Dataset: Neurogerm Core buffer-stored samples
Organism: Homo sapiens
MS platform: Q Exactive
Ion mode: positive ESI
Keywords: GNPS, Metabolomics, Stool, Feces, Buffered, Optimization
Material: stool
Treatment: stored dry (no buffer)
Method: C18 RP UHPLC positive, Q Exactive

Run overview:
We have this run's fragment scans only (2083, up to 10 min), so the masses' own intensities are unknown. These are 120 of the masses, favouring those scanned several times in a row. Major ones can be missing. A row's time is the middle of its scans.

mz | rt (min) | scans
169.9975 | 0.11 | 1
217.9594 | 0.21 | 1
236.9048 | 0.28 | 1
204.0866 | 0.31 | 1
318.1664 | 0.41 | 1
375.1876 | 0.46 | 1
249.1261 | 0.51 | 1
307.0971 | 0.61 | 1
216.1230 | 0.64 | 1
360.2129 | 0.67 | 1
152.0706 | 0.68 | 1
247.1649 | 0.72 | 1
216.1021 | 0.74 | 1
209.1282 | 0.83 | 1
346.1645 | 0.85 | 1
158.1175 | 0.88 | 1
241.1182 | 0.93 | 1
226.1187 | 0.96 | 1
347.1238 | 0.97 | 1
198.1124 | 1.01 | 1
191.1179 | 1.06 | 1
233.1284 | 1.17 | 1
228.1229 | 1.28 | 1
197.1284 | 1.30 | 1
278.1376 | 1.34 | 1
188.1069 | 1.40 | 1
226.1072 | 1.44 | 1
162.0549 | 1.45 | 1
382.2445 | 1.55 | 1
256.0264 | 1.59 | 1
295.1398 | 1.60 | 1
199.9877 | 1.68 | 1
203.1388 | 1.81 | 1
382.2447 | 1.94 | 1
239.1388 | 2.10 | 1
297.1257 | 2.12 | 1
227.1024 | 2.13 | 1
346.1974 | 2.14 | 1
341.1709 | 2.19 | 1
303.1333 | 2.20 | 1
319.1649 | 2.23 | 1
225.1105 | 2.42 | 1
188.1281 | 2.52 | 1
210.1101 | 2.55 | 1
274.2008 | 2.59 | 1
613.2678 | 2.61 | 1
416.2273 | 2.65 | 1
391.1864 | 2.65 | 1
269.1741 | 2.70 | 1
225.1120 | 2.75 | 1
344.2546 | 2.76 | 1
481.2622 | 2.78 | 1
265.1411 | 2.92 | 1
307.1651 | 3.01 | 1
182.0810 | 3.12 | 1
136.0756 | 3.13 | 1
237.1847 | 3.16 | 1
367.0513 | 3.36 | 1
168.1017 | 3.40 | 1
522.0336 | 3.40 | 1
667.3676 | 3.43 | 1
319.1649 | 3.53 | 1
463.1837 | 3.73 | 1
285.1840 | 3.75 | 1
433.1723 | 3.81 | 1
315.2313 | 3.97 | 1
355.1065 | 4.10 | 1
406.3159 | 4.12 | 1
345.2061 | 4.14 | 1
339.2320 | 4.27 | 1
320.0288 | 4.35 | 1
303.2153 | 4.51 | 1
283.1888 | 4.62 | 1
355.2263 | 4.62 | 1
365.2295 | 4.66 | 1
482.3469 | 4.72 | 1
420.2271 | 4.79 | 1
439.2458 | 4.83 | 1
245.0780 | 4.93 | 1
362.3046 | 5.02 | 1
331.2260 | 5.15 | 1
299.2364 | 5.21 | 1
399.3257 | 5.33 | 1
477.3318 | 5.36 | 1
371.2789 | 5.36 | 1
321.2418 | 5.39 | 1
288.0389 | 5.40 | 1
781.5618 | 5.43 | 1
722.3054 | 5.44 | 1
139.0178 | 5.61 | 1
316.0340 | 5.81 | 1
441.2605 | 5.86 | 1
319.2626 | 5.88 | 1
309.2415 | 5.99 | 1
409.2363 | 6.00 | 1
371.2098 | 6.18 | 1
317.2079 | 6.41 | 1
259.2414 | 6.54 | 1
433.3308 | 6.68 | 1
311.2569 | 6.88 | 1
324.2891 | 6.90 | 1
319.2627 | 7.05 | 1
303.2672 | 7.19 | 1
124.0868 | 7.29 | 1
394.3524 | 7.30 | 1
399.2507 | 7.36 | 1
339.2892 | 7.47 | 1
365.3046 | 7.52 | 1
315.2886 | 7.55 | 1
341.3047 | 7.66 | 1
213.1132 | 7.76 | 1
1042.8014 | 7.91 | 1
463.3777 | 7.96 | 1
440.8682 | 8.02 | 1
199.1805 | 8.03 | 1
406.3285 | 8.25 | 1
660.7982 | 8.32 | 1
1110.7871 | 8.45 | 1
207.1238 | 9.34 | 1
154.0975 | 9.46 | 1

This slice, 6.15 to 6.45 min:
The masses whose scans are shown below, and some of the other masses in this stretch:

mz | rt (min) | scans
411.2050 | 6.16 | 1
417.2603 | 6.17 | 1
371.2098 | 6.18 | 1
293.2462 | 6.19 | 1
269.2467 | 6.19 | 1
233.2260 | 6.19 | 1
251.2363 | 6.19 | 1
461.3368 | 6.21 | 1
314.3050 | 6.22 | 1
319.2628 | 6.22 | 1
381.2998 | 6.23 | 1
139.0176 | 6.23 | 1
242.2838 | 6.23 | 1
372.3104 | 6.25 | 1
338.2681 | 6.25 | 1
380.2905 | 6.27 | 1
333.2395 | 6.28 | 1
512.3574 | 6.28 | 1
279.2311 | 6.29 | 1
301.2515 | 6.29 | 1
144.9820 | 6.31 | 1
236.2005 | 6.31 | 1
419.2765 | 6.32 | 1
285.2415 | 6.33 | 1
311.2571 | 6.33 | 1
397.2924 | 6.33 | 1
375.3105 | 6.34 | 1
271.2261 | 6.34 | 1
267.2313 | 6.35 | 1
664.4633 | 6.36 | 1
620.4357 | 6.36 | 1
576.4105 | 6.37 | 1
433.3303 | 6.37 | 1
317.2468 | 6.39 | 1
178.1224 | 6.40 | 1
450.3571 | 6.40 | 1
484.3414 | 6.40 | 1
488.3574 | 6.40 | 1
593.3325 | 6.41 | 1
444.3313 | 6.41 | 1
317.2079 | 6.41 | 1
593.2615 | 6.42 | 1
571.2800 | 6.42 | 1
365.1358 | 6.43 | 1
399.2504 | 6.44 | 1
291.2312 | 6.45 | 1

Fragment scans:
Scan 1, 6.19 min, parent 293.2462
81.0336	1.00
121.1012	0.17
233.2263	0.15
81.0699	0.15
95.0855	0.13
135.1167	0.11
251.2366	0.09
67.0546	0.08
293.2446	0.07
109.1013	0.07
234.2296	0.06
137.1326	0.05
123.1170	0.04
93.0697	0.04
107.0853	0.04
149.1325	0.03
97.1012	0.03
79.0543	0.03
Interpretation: Tentatively 1-(furan-2-yl)pentadecan-3-one, CCCCCCCCCCCCC(=O)CCc1ccco1 or a related isomer (C19H32O2, [M+H]+). Estimated probability 0.61.
Peaks:
- 293.2446: C19H33O2+ precursor
- 251.2366: C17H31O+
- 233.2263: C17H29+
- 137.1326: C10H17+
- 135.1167: C10H15+
- 123.1170: C9H15+
- 121.1012: C9H13+
- 109.1013: C8H13+
- 95.0855: C7H11+
- 81.0699: C6H9+
- 81.0336: C5H5O+
- 67.0546: C5H7+

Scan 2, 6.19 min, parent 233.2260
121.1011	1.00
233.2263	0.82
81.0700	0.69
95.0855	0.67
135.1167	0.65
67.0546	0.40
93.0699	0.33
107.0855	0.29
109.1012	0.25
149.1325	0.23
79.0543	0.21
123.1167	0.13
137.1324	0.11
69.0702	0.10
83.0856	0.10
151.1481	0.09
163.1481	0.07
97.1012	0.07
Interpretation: The ion is C17H29+. Estimated probability 1.00.
Peaks:
- 233.2263: C17H29+ precursor
- 163.1481: C12H19+
- 151.1481: C11H19+
- 149.1325: C11H17+
- 137.1324: C10H17+
- 135.1167: C10H15+
- 123.1167: C9H15+
- 121.1011: C9H13+
- 109.1012: C8H13+
- 107.0855: C8H11+
- 97.1012: C7H13+
- 95.0855: C7H11+
- 93.0699: C7H9+
- 83.0856: C6H11+
- 81.0700: C6H9+
- 79.0543: C6H7+
- 69.0702: C5H9+
- 67.0546: C5H7+

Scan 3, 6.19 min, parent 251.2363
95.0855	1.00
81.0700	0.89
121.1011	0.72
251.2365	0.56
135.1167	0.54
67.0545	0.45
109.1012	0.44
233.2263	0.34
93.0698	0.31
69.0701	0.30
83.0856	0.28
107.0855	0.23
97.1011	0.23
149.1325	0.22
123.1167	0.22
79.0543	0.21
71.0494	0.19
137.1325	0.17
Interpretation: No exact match. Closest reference: FA 18:1 ([M+H-H2O]+ 265.2526), shifted by -14.0157 (-CH2). 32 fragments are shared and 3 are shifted. That gives C17H31O+.
Peaks:
- 251.2365: C17H31O+ precursor
- 233.2263: C17H29+
- 149.1325: C11H17+
- 137.1325: C10H17+
- 135.1167: C10H15+
- 123.1167: C9H15+
- 121.1011: C9H13+
- 109.1012: C8H13+
- 107.0855: C8H11+
- 97.1011: C7H13+
- 95.0855: C7H11+
- 93.0698: C7H9+
- 83.0856: C6H11+
- 81.0700: C6H9+
- 79.0543: C6H7+
- 71.0494: C4H7O+
- 69.0701: C5H9+
- 67.0545: C5H7+

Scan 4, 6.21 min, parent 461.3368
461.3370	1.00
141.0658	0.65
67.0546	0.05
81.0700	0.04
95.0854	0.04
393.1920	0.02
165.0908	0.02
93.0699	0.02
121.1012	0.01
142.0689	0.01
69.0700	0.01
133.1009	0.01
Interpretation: Ion formula probably C27H45N2O4+. Estimated probability 0.51.
Peaks:
- 461.3370: C27H45N2O4+ precursor
- 141.0658: C6H9N2O2+
- 95.0854: C7H11+
- 81.0700: C6H9+
- 67.0546: C5H7+

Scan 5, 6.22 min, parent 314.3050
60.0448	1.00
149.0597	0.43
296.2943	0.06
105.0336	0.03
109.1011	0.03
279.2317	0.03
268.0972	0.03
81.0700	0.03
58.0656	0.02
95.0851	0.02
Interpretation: The ion is C19H40NO2+. Estimated probability 0.98.
Peaks:
- 296.2943: C19H38NO+
- 60.0448: C2H6NO+

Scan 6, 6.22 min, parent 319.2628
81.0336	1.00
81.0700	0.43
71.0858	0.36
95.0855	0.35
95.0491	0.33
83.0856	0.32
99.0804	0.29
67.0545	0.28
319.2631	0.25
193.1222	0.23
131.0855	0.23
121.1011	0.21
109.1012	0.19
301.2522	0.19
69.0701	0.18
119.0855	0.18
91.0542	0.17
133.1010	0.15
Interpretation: The ion is C21H35O2+. Estimated probability 0.99.
Peaks:
- 319.2631: C21H35O2+ precursor
- 301.2522: C21H33O+
- 193.1222: C12H17O2+
- 133.1010: C10H13+
- 131.0855: C10H11+
- 121.1011: C9H13+
- 119.0855: C9H11+
- 109.1012: C8H13+
- 99.0804: C6H11O+
- 95.0855: C7H11+
- 95.0491: C6H7O+
- 91.0542: C7H7+
- 83.0856: C6H11+
- 81.0700: C6H9+
- 81.0336: C5H5O+
- 71.0858: C5H11+
- 69.0701: C5H9+
- 67.0545: C5H7+

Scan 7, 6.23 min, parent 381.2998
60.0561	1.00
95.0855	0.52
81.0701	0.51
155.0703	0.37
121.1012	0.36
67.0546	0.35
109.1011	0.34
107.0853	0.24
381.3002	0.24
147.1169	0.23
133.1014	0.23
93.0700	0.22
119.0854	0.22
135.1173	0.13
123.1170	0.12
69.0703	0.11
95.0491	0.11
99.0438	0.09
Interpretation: The ion is C23H41O4+. Estimated probability 1.00.
Peaks:
- 381.3002: C23H41O4+ precursor
- 155.0703: C8H11O3+
- 147.1169: C11H15+
- 135.1173: C10H15+
- 133.1014: C10H13+
- 123.1170: C9H15+
- 121.1012: C9H13+
- 119.0854: C9H11+
- 109.1011: C8H13+
- 107.0853: C8H11+
- 99.0438: C5H7O2+
- 95.0855: C7H11+
- 95.0491: C6H7O+
- 93.0700: C7H9+
- 81.0701: C6H9+
- 69.0703: C5H9+
- 67.0546: C5H7+

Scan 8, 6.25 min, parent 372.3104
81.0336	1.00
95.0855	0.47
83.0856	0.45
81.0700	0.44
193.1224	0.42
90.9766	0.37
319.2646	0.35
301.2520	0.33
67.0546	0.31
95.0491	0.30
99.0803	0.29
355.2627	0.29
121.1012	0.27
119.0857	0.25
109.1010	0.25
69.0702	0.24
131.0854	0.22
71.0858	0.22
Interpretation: Ion C21H42NO4+, likely [M+NH4]+ of C21H38O4; structure open. Estimated probability 0.95.
Peaks:
- 319.2646: C21H35O2+
- 301.2520: C21H33O+
- 193.1224: C12H17O2+
- 131.0854: C10H11+
- 121.1012: C9H13+
- 119.0857: C9H11+
- 109.1010: C8H13+
- 99.0803: C6H11O+
- 95.0855: C7H11+
- 95.0491: C6H7O+
- 83.0856: C6H11+
- 81.0700: C6H9+
- 81.0336: C5H5O+
- 71.0858: C5H11+
- 69.0702: C5H9+
- 67.0546: C5H7+

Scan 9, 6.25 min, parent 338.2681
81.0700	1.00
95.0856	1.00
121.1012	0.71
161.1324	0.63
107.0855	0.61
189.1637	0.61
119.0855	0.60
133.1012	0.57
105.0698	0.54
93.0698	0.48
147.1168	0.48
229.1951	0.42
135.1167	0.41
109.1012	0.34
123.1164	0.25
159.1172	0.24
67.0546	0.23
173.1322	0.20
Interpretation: The ion is C20H36NO3+. Estimated probability 1.00.
Peaks:
- 229.1951: C17H25+
- 189.1637: C14H21+
- 173.1322: C13H17+
- 161.1324: C12H17+
- 159.1172: C12H15+
- 147.1168: C11H15+
- 135.1167: C10H15+
- 133.1012: C10H13+
- 123.1164: C9H15+
- 121.1012: C9H13+
- 119.0855: C9H11+
- 109.1012: C8H13+
- 107.0855: C8H11+
- 105.0698: C8H9+
- 95.0856: C7H11+
- 93.0698: C7H9+
- 81.0700: C6H9+
- 67.0546: C5H7+

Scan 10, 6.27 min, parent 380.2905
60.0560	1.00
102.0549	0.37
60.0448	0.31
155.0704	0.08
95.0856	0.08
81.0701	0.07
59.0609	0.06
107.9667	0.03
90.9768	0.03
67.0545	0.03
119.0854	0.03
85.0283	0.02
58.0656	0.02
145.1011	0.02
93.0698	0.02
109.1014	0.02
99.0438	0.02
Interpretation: Candidate ion formulas, none certain: C21H38N3O3+ 0.69. The first would be C21H37N3O3 as [M+H]+. If C21H38N3O3+: peaks explained: 155.0704 C8H11O3+, 102.0549 C4H8NO2+, 95.0856 C7H11+, 81.0701 C6H9+, 60.0448 C2H6NO+, 59.0609 C2H7N2+.

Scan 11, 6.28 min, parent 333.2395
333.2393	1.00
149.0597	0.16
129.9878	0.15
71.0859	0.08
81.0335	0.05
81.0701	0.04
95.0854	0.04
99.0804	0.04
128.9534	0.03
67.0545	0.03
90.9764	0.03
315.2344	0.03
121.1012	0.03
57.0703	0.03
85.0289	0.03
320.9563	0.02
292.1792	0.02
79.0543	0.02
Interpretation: Fragments with one fitting formula: 121.1012 C9H13+, 99.0804 C6H11O+, 95.0854 C7H11+, 85.0289 C4H5O2+, 81.0701 C6H9+, 81.0335 C5H5O+, 79.0543 C6H7+, 71.0859 C5H11+, 67.0545 C5H7+, 57.0703 C4H9+.

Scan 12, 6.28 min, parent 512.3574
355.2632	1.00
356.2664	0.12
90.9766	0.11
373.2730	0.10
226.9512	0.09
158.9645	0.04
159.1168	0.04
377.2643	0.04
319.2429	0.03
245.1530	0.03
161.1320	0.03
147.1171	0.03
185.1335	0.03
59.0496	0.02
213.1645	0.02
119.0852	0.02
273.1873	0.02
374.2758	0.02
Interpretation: Ion formula probably C28H50NO7+. Another ion of the same compound would help confirm this. Much of the strong signal is not assigned to this ion.

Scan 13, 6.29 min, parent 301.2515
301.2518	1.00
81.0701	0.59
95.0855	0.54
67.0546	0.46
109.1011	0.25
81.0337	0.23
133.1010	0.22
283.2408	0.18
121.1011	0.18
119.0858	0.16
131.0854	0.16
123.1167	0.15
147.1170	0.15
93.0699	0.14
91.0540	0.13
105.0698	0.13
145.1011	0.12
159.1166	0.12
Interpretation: The ion is C21H33O+. Estimated probability 0.99.
Peaks:
- 301.2518: C21H33O+ precursor
- 283.2408: C21H31+
- 159.1166: C12H15+
- 147.1170: C11H15+
- 145.1011: C11H13+
- 133.1010: C10H13+
- 131.0854: C10H11+
- 123.1167: C9H15+
- 121.1011: C9H13+
- 119.0858: C9H11+
- 109.1011: C8H13+
- 105.0698: C8H9+
- 95.0855: C7H11+
- 93.0699: C7H9+
- 91.0540: C7H7+
- 81.0701: C6H9+
- 81.0337: C5H5O+
- 67.0546: C5H7+

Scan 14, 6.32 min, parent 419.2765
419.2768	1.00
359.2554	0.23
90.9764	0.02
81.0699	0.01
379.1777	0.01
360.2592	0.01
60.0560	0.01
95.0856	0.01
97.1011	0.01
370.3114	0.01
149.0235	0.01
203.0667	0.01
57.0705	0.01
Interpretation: Ion C23H40NaO5+, likely [M+Na]+ of C23H40O5; structure open. Estimated probability 0.94.
Peaks:
- 419.2768: C23H40NaO5+ precursor
- 359.2554: C21H36NaO3+
- 81.0699: C6H9+
Chance of each structure for C23H40O5 [M+Na]+:
- CCCCCC=CCC=CCCCCCCCC(=O)C(O)C(O)COC(C)=O 0.04
- C=CCCCCCCCC(OC(C)=O)C1CC(OC(C)=O)C(CCCCC)O1 0.03
- CC(=O)OCC(O)CC(=O)CCCCCCCC=CCC=CCCCCCO (in silico) 0.03
- not listed 0.90

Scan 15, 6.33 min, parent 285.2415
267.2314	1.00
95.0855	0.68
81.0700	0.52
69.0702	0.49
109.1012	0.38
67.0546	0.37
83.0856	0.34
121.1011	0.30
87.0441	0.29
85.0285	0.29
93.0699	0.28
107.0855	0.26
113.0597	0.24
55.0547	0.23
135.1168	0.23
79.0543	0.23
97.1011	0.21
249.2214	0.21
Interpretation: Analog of FA 16:1; mass difference +30.0106, +CH2O. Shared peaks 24, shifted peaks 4. Likely C17H32O3, observed as [M+H]+. The formula is firmer than the structure.
Peaks:
- 267.2314: C17H31O2+
- 249.2214: C17H29O+
- 135.1168: C10H15+
- 121.1011: C9H13+
- 113.0597: C6H9O2+
- 109.1012: C8H13+
- 107.0855: C8H11+
- 97.1011: C7H13+
- 95.0855: C7H11+
- 93.0699: C7H9+
- 87.0441: C4H7O2+
- 83.0856: C6H11+
- 81.0700: C6H9+
- 79.0543: C6H7+
- 69.0702: C5H9+
- 67.0546: C5H7+
- 55.0547: C4H7+

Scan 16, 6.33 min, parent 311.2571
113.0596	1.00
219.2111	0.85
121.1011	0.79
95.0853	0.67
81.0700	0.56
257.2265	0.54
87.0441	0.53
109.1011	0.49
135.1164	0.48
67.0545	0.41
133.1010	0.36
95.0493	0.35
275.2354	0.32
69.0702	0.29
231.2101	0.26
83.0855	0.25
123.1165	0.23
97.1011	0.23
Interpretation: The ion is C19H35O3+. Estimated probability 1.00.
Peaks:
- 257.2265: C19H29+
- 231.2101: C17H27+
- 219.2111: C16H27+
- 135.1164: C10H15+
- 133.1010: C10H13+
- 123.1165: C9H15+
- 121.1011: C9H13+
- 113.0596: C6H9O2+
- 109.1011: C8H13+
- 97.1011: C7H13+
- 95.0853: C7H11+
- 95.0493: C6H7O+
- 87.0441: C4H7O2+
- 83.0855: C6H11+
- 81.0700: C6H9+
- 69.0702: C5H9+
- 67.0545: C5H7+

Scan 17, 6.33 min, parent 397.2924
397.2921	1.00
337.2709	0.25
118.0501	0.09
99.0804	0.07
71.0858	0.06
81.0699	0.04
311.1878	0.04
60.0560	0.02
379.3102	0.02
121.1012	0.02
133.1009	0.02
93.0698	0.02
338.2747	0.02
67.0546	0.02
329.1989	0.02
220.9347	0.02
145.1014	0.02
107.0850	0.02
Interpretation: Neutral losses: C2H4O2 to 337.2709. Fragments with one fitting formula: 145.1014 C11H13+, 133.1009 C10H13+, 121.1012 C9H13+, 118.0501 C4H8NO3+, 107.0850 C8H11+, 99.0804 C6H11O+, 93.0698 C7H9+, 81.0699 C6H9+, 71.0858 C5H11+, 67.0546 C5H7+.

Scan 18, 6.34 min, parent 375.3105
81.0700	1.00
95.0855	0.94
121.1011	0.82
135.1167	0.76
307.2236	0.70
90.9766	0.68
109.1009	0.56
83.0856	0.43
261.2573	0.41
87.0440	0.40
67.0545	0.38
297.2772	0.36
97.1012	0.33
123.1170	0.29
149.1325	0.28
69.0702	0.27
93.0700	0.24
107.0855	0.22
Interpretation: Ion formula probably C21H43O5+. Estimated probability 0.57.
Peaks:
- 261.2573: C19H33+
- 149.1325: C11H17+
- 135.1167: C10H15+
- 123.1170: C9H15+
- 121.1011: C9H13+
- 109.1009: C8H13+
- 107.0855: C8H11+
- 97.1012: C7H13+
- 95.0855: C7H11+
- 93.0700: C7H9+
- 87.0440: C4H7O2+
- 83.0856: C6H11+
- 81.0700: C6H9+
- 69.0702: C5H9+
- 67.0545: C5H7+

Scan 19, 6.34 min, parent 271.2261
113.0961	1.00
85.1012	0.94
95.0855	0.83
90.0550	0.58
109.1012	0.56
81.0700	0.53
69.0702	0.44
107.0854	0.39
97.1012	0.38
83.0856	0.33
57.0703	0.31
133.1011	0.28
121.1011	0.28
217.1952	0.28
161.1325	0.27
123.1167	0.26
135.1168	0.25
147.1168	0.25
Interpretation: Ion C16H31O3+, likely [M+H]+ of C16H30O3; structure open. Estimated probability 0.94.
Peaks:
- 217.1952: C16H25+
- 147.1168: C11H15+
- 135.1168: C10H15+
- 133.1011: C10H13+
- 123.1167: C9H15+
- 121.1011: C9H13+
- 113.0961: C7H13O+
- 109.1012: C8H13+
- 107.0854: C8H11+
- 97.1012: C7H13+
- 95.0855: C7H11+
- 85.1012: C6H13+
- 83.0856: C6H11+
- 81.0700: C6H9+
- 69.0702: C5H9+
- 57.0703: C4H9+

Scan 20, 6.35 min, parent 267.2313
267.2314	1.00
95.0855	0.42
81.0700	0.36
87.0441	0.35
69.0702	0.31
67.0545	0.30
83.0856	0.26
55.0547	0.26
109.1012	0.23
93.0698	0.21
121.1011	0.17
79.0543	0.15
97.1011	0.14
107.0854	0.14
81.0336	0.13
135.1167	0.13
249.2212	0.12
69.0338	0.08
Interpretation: Elutes with scan 15, and together they fit one molecule, C17H32O3, as [M+H]+ there and [M+H-H2O]+ here. So this ion is probably C17H31O2+.
Peaks:
- 267.2314: C17H31O2+ precursor
- 249.2212: C17H29O+
- 135.1167: C10H15+
- 121.1011: C9H13+
- 109.1012: C8H13+
- 107.0854: C8H11+
- 97.1011: C7H13+
- 95.0855: C7H11+
- 93.0698: C7H9+
- 87.0441: C4H7O2+
- 83.0856: C6H11+
- 81.0700: C6H9+
- 81.0336: C5H5O+
- 79.0543: C6H7+
- 69.0702: C5H9+
- 69.0338: C4H5O+
- 67.0545: C5H7+
- 55.0547: C4H7+

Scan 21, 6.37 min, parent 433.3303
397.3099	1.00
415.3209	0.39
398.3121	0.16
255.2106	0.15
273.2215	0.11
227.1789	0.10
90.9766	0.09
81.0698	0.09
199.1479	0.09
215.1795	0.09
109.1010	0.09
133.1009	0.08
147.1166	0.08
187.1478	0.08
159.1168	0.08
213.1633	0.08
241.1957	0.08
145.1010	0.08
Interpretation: The ion is C27H45O4+. Estimated probability 1.00. Likely class: Steroids and steroid derivatives.
Peaks:
- 415.3209: C27H43O3+
- 397.3099: C27H41O2+
- 273.2215: C19H29O+
- 255.2106: C19H27+
- 241.1957: C18H25+
- 227.1789: C17H23+
- 215.1795: C16H23+
- 213.1633: C16H21+
- 199.1479: C15H19+
- 187.1478: C14H19+
- 159.1168: C12H15+
- 147.1166: C11H15+
- 145.1010: C11H13+
- 133.1009: C10H13+
- 109.1010: C8H13+
- 81.0698: C6H9+

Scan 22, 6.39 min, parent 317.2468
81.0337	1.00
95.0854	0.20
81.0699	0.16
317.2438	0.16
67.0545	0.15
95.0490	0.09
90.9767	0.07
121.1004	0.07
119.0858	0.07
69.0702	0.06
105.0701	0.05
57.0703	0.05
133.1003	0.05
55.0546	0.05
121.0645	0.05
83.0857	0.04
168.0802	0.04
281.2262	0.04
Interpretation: The ion is C21H33O2+. Estimated probability 0.97.
Peaks:
- 317.2438: C21H33O2+ precursor
- 281.2262: C21H29+
- 133.1003: C10H13+
- 121.1004: C9H13+
- 121.0645: C8H9O+
- 119.0858: C9H11+
- 105.0701: C8H9+
- 95.0854: C7H11+
- 95.0490: C6H7O+
- 83.0857: C6H11+
- 81.0699: C6H9+
- 81.0337: C5H5O+
- 69.0702: C5H9+
- 67.0545: C5H7+
- 57.0703: C4H9+
- 55.0546: C4H7+
Chance of each structure for C21H32O2 [M+H]+:
- 17-(furan-2-yl)heptadeca-3,7,9-trien-6-ol, CCC=CCC(O)C=CC=CCCCCCCCc1ccco1 0.13
- CCCCCC=CCC=CCCCCC=CC1=CC(C)OC1=O 0.04
- not listed 0.83

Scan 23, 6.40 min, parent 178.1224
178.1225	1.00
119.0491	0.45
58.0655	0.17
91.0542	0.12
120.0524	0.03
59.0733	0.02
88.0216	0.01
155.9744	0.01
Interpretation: The ion is C11H16NO+. Estimated probability 1.00.
Peaks:
- 178.1225: C11H16NO+ precursor
- 119.0491: C8H7O+
- 91.0542: C7H7+
- 58.0655: C3H8N+
Chance of each structure for C11H16NO [M]+:
- (3-formylphenyl)methyl-trimethylazanium, C[N+](C)(C)Cc1cccc(C=O)c1 0.34
- (2-formylphenyl)methyl-trimethylazanium, C[N+](C)(C)Cc1ccccc1C=O 0.27
- trimethyl(phenacyl)azanium, C[N+](C)(C)CC(=O)c1ccccc1 0.16
- (4-formylphenyl)methyl-trimethylazanium, C[N+](C)(C)Cc1ccc(C=O)cc1 0.04
- not listed 0.19

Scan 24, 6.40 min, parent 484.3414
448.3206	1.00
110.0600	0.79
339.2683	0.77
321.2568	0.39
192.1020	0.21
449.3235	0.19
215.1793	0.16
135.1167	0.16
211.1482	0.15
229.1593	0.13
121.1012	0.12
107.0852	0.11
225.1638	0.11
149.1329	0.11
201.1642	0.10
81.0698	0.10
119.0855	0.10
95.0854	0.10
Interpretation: Level 3: related to the [M+H]+ ion of Phe-DCA, CC(CCC(=O)NC(Cc1ccccc1)C(=O)O)C1CCC2C3CCC4CC(O)CCC4(C)C3CC(O)C12C, with -C3H4O (-56.0262 Da). (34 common, 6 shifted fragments) That gives C30H45NO4 ([M+H]+). The formula is firmer than the structure.
Peaks:
- 448.3206: C30H42NO2+
- 339.2683: C24H35O+
- 321.2568: C24H33+
- 229.1593: C16H21O+
- 225.1638: C17H21+
- 215.1793: C16H23+
- 211.1482: C16H19+
- 201.1642: C15H21+
- 192.1020: C11H14NO2+
- 149.1329: C11H17+
- 135.1167: C10H15+
- 121.1012: C9H13+
- 119.0855: C9H11+
- 110.0600: C6H8NO+
- 107.0852: C8H11+
- 95.0854: C7H11+
- 81.0698: C6H9+

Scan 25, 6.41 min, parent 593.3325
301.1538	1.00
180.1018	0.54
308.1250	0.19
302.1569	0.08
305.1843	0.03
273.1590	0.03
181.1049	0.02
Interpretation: Tentatively Urobilinogen, CCC1=C(C)C(Cc2[nH]c(Cc3[nH]c(CC4NC(=O)C(C)=C4CC)c(C)c3CCC(=O)O)c(CCC(=O)O)c2C)NC1=O (C33H44N4O6, [M+H]+). Estimated probability 0.60. Likely class: Tetrapyrroles and derivatives.
Peaks:
- 308.1250: C14H18N3O5+
- 301.1538: C17H21N2O3+
- 180.1018: C10H14NO2+
Chance of each structure for C33H44N4O6 [M+H]+:
- Urobilinogen, CCC1=C(C)C(Cc2[nH]c(Cc3[nH]c(CC4NC(=O)C(C)=C4CC)c(C)c3CCC(=O)O)c(CCC(=O)O)c2C)NC1=O 0.60
- not listed 0.40

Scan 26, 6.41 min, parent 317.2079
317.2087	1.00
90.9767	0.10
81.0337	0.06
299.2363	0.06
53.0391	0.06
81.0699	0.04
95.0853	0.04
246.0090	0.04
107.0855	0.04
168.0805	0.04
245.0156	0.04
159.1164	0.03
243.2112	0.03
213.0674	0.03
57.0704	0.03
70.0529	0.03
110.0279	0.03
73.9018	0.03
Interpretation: The ion is C18H30NaO3+. Another ion of the same compound would help confirm this.

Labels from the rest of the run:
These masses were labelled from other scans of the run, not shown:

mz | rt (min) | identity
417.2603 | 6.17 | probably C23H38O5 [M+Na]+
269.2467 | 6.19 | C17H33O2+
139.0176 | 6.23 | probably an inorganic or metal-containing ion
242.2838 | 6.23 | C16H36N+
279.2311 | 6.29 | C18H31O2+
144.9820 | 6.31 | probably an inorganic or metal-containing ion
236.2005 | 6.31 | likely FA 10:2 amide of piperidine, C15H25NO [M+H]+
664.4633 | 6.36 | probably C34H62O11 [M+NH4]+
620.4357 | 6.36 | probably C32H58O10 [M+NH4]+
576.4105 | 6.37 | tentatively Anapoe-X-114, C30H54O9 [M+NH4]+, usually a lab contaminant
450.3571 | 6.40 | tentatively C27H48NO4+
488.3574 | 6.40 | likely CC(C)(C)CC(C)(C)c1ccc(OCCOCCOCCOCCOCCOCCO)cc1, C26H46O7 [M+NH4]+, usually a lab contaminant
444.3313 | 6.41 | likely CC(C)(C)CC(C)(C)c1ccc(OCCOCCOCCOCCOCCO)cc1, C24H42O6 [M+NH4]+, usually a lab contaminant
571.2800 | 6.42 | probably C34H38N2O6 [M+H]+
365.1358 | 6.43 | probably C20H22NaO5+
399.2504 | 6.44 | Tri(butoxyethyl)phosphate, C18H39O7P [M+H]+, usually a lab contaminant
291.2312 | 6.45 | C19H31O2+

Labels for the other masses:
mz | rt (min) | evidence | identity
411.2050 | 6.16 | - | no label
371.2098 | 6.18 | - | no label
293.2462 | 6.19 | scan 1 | tentatively 1-(furan-2-yl)pentadecan-3-one or an isomer, C19H32O2 [M+H]+
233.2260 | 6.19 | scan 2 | C17H29+
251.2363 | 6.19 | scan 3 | C17H31O+
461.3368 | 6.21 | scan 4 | tentatively C27H45N2O4+
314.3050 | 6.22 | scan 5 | C19H40NO2+
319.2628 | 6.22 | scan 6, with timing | probably [M+H-2H2O]+ of the molecule that gives 372.3104 (C21H38O4)
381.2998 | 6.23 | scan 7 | C23H41O4+
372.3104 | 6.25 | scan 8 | probably C21H38O4 [M+NH4]+
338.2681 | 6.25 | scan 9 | C20H36NO3+
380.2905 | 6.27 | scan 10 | no label
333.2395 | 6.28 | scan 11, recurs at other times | no label (perhaps background, or a peak's tail)
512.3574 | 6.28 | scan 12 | tentatively C28H50NO7+ (the spectrum may be mixed)
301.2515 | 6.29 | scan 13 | C21H33O+
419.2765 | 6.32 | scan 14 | probably C23H40O5 [M+Na]+
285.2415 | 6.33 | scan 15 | probably C17H32O3 [M+H]+
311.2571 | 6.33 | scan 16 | C19H35O3+
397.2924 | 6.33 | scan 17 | no label
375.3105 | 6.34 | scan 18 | tentatively C21H43O5+
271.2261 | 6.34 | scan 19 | probably C16H30O3 [M+H]+
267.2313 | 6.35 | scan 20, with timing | probably [M+H-H2O]+ of the molecule that gives 285.2415 (C17H32O3)
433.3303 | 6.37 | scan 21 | C27H45O4+
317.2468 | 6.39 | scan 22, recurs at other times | C21H33O2+ (perhaps background, or a peak's tail)
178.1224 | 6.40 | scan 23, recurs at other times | C11H16NO+ (perhaps background, or a peak's tail)
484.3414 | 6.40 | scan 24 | probably C30H45NO4 [M+H]+
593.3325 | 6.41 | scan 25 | tentatively Urobilinogen, C33H44N4O6 [M+H]+
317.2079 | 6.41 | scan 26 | probably C18H30NaO3+
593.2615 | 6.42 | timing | probably [M+Na]+ of the molecule that gives 571.2800 (C34H38N2O6)

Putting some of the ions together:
- At 6.25 min, 2 masses probably come from one molecule, C21H38O4: 372.3104 [M+NH4]+ and 319.2628 [M+H-2H2O]+.
- At 6.33 min, 2 masses probably come from one molecule, C17H32O3: 285.2415 [M+H]+ and 267.2313 [M+H-H2O]+.
- At 6.42 min, 2 masses probably come from one molecule, C34H38N2O6: 571.2800 [M+H]+ and 593.2615 [M+Na]+.